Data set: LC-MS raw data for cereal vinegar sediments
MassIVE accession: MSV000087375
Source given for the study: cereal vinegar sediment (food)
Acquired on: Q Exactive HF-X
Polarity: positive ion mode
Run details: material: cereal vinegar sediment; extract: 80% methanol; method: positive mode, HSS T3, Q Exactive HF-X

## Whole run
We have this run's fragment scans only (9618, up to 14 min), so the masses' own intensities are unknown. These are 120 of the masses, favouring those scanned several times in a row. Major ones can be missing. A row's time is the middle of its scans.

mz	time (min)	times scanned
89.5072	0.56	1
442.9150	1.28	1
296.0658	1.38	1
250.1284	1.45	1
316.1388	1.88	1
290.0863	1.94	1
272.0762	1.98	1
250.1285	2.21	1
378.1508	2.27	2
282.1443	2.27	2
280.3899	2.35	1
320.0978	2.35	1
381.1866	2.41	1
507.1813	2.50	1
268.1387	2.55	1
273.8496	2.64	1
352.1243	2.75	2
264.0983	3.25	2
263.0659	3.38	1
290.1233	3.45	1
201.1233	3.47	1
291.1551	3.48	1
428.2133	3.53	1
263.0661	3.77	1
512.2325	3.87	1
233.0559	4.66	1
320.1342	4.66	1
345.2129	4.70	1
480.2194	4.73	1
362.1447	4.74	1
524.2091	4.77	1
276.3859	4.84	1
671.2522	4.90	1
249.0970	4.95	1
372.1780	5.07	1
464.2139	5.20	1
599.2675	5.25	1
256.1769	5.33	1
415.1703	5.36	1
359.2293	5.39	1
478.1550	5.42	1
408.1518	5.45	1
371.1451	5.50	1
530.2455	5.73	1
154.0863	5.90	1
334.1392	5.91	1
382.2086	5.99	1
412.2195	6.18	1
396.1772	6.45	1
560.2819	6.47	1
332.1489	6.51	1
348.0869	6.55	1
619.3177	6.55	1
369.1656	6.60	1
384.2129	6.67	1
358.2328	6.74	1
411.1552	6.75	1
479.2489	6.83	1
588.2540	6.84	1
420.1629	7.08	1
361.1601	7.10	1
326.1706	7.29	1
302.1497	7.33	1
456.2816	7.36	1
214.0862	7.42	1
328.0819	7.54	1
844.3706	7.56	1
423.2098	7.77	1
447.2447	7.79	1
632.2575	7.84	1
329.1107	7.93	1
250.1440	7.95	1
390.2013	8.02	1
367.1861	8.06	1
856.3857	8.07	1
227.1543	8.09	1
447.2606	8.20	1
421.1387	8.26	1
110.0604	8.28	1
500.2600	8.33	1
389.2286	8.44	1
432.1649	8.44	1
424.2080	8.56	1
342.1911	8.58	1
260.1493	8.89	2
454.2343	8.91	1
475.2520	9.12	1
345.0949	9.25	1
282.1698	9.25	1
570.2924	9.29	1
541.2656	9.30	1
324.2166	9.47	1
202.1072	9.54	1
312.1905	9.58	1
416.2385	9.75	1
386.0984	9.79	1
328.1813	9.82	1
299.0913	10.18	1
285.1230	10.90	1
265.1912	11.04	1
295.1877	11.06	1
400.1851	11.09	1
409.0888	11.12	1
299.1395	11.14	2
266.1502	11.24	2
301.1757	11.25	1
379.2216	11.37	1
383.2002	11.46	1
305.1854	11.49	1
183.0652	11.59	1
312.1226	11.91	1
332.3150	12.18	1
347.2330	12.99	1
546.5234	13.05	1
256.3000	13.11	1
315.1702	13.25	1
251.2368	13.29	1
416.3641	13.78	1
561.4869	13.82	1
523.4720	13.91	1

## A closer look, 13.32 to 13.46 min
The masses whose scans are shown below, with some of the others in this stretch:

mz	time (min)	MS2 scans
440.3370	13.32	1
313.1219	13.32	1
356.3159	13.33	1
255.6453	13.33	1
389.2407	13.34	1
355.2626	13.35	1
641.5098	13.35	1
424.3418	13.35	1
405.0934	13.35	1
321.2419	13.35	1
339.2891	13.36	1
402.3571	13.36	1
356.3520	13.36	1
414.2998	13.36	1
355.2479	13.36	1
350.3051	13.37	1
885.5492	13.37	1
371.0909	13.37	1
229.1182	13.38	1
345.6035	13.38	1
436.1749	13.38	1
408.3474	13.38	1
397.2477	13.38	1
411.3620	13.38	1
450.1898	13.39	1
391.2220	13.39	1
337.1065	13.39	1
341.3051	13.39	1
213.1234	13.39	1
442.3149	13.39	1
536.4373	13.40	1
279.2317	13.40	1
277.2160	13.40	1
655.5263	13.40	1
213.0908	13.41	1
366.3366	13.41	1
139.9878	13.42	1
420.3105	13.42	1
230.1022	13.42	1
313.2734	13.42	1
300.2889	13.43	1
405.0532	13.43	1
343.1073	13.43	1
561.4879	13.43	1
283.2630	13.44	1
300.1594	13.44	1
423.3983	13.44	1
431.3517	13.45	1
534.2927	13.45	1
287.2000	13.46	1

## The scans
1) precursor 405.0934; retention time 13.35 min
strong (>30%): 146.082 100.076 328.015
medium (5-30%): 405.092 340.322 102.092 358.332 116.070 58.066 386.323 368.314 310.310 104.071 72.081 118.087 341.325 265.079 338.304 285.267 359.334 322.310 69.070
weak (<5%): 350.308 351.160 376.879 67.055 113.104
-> Low-mass fragments fit 146.082 C6H12NO3+, 118.087 C5H12NO2+, 104.071 C4H10NO2+, 102.092 C5H12NO+, 100.076 C5H10NO+, 72.081 C4H10N+, 69.070 C5H9+, 58.066 C3H8N+.

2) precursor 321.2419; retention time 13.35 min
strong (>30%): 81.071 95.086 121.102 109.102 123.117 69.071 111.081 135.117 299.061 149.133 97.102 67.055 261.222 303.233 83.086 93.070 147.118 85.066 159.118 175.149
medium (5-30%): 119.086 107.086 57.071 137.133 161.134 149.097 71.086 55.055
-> Ion C20H33O3+, likely [M+H]+ of C20H32O3; structure open.
Fragment ions: 55.055 = C4H7+; 57.071 = C4H9+; 67.055 = C5H7+; 69.071 = C5H9+; 71.086 = C5H11+; 81.071 = C6H9+; 83.086 = C6H11+; 85.066 = C5H9O+; 93.070 = C7H9+; 95.086 = C7H11+; 97.102 = C7H13+; 107.086 = C8H11+; 109.102 = C8H13+; 111.081 = C7H11O+; 119.086 = C9H11+; 121.102 = C9H13+; 123.117 = C9H15+; 135.117 = C10H15+; 137.133 = C10H17+; 147.118 = C11H15+; 149.097 = C10H13O+; 149.133 = C11H17+; 159.118 = C12H15+; 161.134 = C12H17+; 175.149 = C13H19+; 261.222 = C18H29O+; 303.233 = C20H31O2+

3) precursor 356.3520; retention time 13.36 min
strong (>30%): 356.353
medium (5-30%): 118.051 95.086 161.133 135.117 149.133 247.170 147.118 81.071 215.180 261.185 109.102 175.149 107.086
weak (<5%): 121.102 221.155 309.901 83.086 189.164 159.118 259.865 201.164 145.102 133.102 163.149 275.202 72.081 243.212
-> Best ion formula, uncertain: C22H46NO2+.
Fragment ions: 72.081 = C4H10N+; 81.071 = C6H9+; 83.086 = C6H11+; 95.086 = C7H11+; 107.086 = C8H11+; 109.102 = C8H13+; 121.102 = C9H13+; 133.102 = C10H13+; 135.117 = C10H15+; 147.118 = C11H15+; 149.133 = C11H17+; 161.133 = C12H17+; 163.149 = C12H19+; 175.149 = C13H19+; 189.164 = C14H21+; 356.353 = precursor

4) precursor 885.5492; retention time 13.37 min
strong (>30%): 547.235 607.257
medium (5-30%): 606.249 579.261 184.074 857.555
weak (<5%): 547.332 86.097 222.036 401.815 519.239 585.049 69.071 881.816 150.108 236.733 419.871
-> Tentatively Pheophytin-b, C=Cc1c(C)c2cc3nc(c4c5[nH]c(cc6nc(cc1[nH]2)C(C=O)=C6CC)c(C)c5C(=O)C4C(=O)OC)C(CCC(=O)OCC=C(C)CCCC(C)CCCC(C)CCCC(C)C)C3C or a related isomer (C55H72N4O6, [M+H]+).
Fragment ions: 547.235 = C33H31N4O4+; 547.332 = C32H43N4O4+; 579.261 = C34H35N4O5+; 606.249 = C35H34N4O6+•; 607.257 = C35H35N4O6+

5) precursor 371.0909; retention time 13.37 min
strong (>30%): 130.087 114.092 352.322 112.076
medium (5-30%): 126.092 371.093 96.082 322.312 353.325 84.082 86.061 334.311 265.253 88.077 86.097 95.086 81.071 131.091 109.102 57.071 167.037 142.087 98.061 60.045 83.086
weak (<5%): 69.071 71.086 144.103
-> Low-mass fragments fit 142.087 C7H12NO2+, 130.087 C6H12NO2+, 126.092 C7H12NO+, 114.092 C6H12NO+, 112.076 C6H10NO+, 109.102 C8H13+, 98.061 C5H8NO+, 96.082 C6H10N+, 95.086 C7H11+, 88.077 C4H10NO+, 86.097 C5H12N+, 86.061 C4H8NO+, 84.082 C5H10N+, 83.086 C6H11+, 81.071 C6H9+, 60.045 C2H6NO+, 57.071 C4H9+.

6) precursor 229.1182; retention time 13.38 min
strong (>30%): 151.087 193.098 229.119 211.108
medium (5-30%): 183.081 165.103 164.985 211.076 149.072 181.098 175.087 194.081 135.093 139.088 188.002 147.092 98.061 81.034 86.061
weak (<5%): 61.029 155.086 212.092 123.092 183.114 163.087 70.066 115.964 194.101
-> Ion C10H17N2O4+, likely [M+H]+ of C10H16N2O4; structure open.
Fragment ions: 61.029 = C2H5O2+; 81.034 = C5H5O+; 86.061 = C4H8NO+; 98.061 = C5H8NO+; 135.093 = C8H11N2+; 139.088 = C7H11N2O+; 147.092 = C9H11N2+; 149.072 = C8H9N2O+; 151.087 = C8H11N2O+; 165.103 = C9H13N2O+; 175.087 = C10H11N2O+; 181.098 = C9H13N2O2+; 193.098 = C10H13N2O2+; 194.081 = C10H12NO3+; 211.108 = C10H15N2O3+; 229.119 = precursor

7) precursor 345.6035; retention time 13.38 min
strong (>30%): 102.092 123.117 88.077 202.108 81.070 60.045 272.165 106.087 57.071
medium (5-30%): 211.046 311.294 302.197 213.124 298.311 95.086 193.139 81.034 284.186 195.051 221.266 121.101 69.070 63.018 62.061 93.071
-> Low-mass fragments fit 123.117 C9H15+, 121.101 C9H13+, 106.087 C4H12NO2+, 102.092 C5H12NO+, 95.086 C7H11+, 93.071 C7H9+, 88.077 C4H10NO+, 81.070 C6H9+, 81.034 C5H5O+, 69.070 C5H9+, 62.061 C2H8NO+, 60.045 C2H6NO+, 57.071 C4H9+.

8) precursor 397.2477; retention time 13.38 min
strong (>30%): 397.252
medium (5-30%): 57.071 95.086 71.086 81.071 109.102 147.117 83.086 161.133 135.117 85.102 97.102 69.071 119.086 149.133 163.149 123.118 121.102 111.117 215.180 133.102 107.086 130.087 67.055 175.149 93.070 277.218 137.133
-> Tentative formulas, best first: C24H33N2O3+, score 0.44. Low-mass fragments fit 163.149 C12H19+, 161.133 C12H17+, 149.133 C11H17+, 147.117 C11H15+, 137.133 C10H17+, 135.117 C10H15+, 133.102 C10H13+, 130.087 C6H12NO2+, 123.118 C9H15+, 121.102 C9H13+, 119.086 C9H11+, 111.117 C8H15+, 109.102 C8H13+, 107.086 C8H11+, 97.102 C7H13+, 95.086 C7H11+, 93.070 C7H9+, 85.102 C6H13+, 83.086 C6H11+, 81.071 C6H9+, 71.086 C5H11+, 69.071 C5H9+, 67.055 C5H7+, 57.071 C4H9+.

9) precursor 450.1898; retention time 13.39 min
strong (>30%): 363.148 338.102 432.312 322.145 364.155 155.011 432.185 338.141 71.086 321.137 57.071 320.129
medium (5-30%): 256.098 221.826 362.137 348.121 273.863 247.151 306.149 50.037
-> Low-mass fragments fit 71.086 C5H11+, 57.071 C4H9+.

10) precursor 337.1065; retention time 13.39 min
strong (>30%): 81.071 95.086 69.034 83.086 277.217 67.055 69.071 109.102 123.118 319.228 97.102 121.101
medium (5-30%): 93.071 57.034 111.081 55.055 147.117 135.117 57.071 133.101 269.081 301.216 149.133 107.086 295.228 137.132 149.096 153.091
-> Ion C18H18NaO5+, likely [M+Na]+ of C18H18O5; structure open.
Fragment ions: 55.055 = C4H7+; 57.034 = C3H5O+; 57.071 = C4H9+; 67.055 = C5H7+; 69.034 = C4H5O+; 69.071 = C5H9+; 81.071 = C6H9+; 83.086 = C6H11+; 93.071 = C7H9+; 95.086 = C7H11+; 97.102 = C7H13+; 107.086 = C8H11+; 109.102 = C8H13+; 111.081 = C7H11O+; 121.101 = C9H13+; 133.101 = C10H13+; 135.117 = C10H15+; 147.117 = C11H15+; 153.091 = C9H13O2+

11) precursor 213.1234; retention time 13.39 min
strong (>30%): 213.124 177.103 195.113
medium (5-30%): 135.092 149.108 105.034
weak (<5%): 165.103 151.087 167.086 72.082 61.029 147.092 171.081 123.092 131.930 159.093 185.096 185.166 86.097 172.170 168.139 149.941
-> The ion is C10H17N2O3+.
Fragment ions: 72.082 = C4H10N+; 105.034 = C7H5O+; 135.092 = C8H11N2+; 149.108 = C9H13N2+; 151.087 = C8H11N2O+; 165.103 = C9H13N2O+; 177.103 = C10H13N2O+; 195.113 = C10H15N2O2+; 213.124 = precursor

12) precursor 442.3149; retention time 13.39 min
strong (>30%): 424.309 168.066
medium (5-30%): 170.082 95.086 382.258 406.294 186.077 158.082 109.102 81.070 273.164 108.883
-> Best ion formula, uncertain: C24H44NO6+.

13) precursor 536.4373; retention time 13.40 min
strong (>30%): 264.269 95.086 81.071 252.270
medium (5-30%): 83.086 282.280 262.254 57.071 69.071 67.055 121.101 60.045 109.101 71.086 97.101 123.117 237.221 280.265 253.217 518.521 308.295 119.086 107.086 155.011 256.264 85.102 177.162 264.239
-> Low-mass fragments fit 123.117 C9H15+, 121.101 C9H13+, 119.086 C9H11+, 109.101 C8H13+, 107.086 C8H11+, 97.101 C7H13+, 95.086 C7H11+, 85.102 C6H13+, 83.086 C6H11+, 81.071 C6H9+, 71.086 C5H11+, 69.071 C5H9+, 67.055 C5H7+, 60.045 C2H6NO+, 57.071 C4H9+.

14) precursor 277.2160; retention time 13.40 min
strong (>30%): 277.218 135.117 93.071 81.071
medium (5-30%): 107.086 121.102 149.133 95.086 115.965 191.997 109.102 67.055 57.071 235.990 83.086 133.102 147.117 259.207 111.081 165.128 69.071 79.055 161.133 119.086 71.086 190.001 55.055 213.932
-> The ion is C18H29O2+.
Fragment ions: 55.055 = C4H7+; 57.071 = C4H9+; 67.055 = C5H7+; 69.071 = C5H9+; 71.086 = C5H11+; 79.055 = C6H7+; 81.071 = C6H9+; 83.086 = C6H11+; 93.071 = C7H9+; 95.086 = C7H11+; 107.086 = C8H11+; 109.102 = C8H13+; 111.081 = C7H11O+; 119.086 = C9H11+; 121.102 = C9H13+; 133.102 = C10H13+; 135.117 = C10H15+; 147.117 = C11H15+; 149.133 = C11H17+; 161.133 = C12H17+; 165.128 = C11H17O+; 259.207 = C18H27O+; 277.218 = precursor

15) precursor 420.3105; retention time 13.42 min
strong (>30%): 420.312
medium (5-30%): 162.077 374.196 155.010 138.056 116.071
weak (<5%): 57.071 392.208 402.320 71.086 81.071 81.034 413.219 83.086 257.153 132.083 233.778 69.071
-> Best ion formula, uncertain: C25H42NO4+.
Fragment ions: 57.071 = C4H9+; 69.071 = C5H9+; 71.086 = C5H11+; 81.034 = C5H5O+; 81.071 = C6H9+; 83.086 = C6H11+; 116.071 = C5H10NO2+; 138.056 = C7H8NO2+; 162.077 = C6H12NO4+; 420.312 = precursor

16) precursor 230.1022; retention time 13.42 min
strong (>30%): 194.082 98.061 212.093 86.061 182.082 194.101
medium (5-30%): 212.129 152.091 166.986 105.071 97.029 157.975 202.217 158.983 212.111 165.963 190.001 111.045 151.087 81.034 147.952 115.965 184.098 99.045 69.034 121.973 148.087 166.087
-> The ion is C10H16NO5+.
Fragment ions: 69.034 = C4H5O+; 81.034 = C5H5O+; 86.061 = C4H8NO+; 97.029 = C5H5O2+; 98.061 = C5H8NO+; 99.045 = C5H7O2+; 105.071 = C8H9+; 111.045 = C6H7O2+; 166.087 = C9H12NO2+; 182.082 = C9H12NO3+; 184.098 = C9H14NO3+; 194.082 = C10H12NO3+; 212.093 = C10H14NO4+

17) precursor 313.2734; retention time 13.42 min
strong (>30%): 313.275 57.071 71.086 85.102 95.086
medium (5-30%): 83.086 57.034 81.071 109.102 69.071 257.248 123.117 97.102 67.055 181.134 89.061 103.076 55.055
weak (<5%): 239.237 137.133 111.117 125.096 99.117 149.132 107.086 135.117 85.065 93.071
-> The ion is C19H37O3+.
Fragment ions: 55.055 = C4H7+; 57.034 = C3H5O+; 57.071 = C4H9+; 67.055 = C5H7+; 69.071 = C5H9+; 71.086 = C5H11+; 81.071 = C6H9+; 83.086 = C6H11+; 85.102 = C6H13+; 95.086 = C7H11+; 97.102 = C7H13+; 103.076 = C5H11O2+; 109.102 = C8H13+; 111.117 = C8H15+; 123.117 = C9H15+; 137.133 = C10H17+; 239.237 = C16H31O+; 257.248 = C16H33O2+; 313.275 = precursor

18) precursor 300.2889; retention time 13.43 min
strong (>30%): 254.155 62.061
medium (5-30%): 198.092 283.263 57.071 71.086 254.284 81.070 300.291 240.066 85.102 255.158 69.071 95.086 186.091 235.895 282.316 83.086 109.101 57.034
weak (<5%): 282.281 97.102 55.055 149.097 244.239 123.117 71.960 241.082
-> Lipid: NAE 16:0 (C18H37NO2, [M+H]+).
Fragment ions: 55.055 = C4H7+; 57.034 = C3H5O+; 57.071 = C4H9+; 62.061 = C2H8NO+; 69.071 = C5H9+; 71.086 = C5H11+; 81.070 = C6H9+; 83.086 = C6H11+; 85.102 = C6H13+; 95.086 = C7H11+; 97.102 = C7H13+; 109.101 = C8H13+; 282.281 = C18H36NO+; 300.291 = precursor

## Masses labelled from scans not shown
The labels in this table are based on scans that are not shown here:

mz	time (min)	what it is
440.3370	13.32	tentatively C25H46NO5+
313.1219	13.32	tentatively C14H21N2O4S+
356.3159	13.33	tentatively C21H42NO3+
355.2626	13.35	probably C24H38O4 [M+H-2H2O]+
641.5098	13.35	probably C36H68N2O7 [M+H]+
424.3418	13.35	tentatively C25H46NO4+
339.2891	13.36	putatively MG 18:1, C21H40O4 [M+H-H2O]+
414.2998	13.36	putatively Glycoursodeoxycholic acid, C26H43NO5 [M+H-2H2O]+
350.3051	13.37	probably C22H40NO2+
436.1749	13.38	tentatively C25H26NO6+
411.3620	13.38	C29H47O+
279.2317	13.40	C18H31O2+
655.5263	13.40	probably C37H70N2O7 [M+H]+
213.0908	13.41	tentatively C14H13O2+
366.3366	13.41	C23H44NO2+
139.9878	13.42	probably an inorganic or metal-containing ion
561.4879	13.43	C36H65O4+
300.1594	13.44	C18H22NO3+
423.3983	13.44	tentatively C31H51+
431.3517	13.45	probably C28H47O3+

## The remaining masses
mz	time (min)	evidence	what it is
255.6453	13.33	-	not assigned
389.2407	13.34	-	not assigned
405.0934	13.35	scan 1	not assigned
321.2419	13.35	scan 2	probably C20H32O3 [M+H]+
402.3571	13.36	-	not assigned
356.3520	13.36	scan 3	tentatively C22H46NO2+
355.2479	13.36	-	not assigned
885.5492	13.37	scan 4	tentatively Pheophytin-b or an isomer, C55H72N4O6 [M+H]+
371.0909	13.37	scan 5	not assigned
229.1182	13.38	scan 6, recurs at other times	probably C10H16N2O4 [M+H]+ (perhaps background, or a peak's tail)
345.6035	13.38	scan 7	not assigned
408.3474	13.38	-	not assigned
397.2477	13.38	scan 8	not assigned
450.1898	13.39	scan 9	not assigned
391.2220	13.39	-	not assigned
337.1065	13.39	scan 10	probably C18H18O5 [M+Na]+
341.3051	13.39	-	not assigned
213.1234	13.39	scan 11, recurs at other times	C10H17N2O3+ (perhaps background, or a peak's tail)
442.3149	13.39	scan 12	tentatively C24H44NO6+
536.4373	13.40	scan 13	not assigned
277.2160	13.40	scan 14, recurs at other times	C18H29O2+ (perhaps background, or a peak's tail)
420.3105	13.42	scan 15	tentatively C25H42NO4+
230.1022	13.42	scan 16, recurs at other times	C10H16NO5+ (perhaps background, or a peak's tail)
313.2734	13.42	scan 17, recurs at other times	C19H37O3+ (perhaps background, or a peak's tail)
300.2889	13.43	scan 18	NAE 16:0, C18H37NO2 [M+H]+
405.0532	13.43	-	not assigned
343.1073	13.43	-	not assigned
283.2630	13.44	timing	probably [M+H-NH3]+ of the molecule that gives 300.2889 (NAE 16:0)
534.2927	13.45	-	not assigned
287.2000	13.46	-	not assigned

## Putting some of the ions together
- At 13.43 min, 2 masses probably come from one molecule, NAE 16:0 (C18H37NO2): 300.2889 [M+H]+ and 283.2630 [M+H-NH3]+.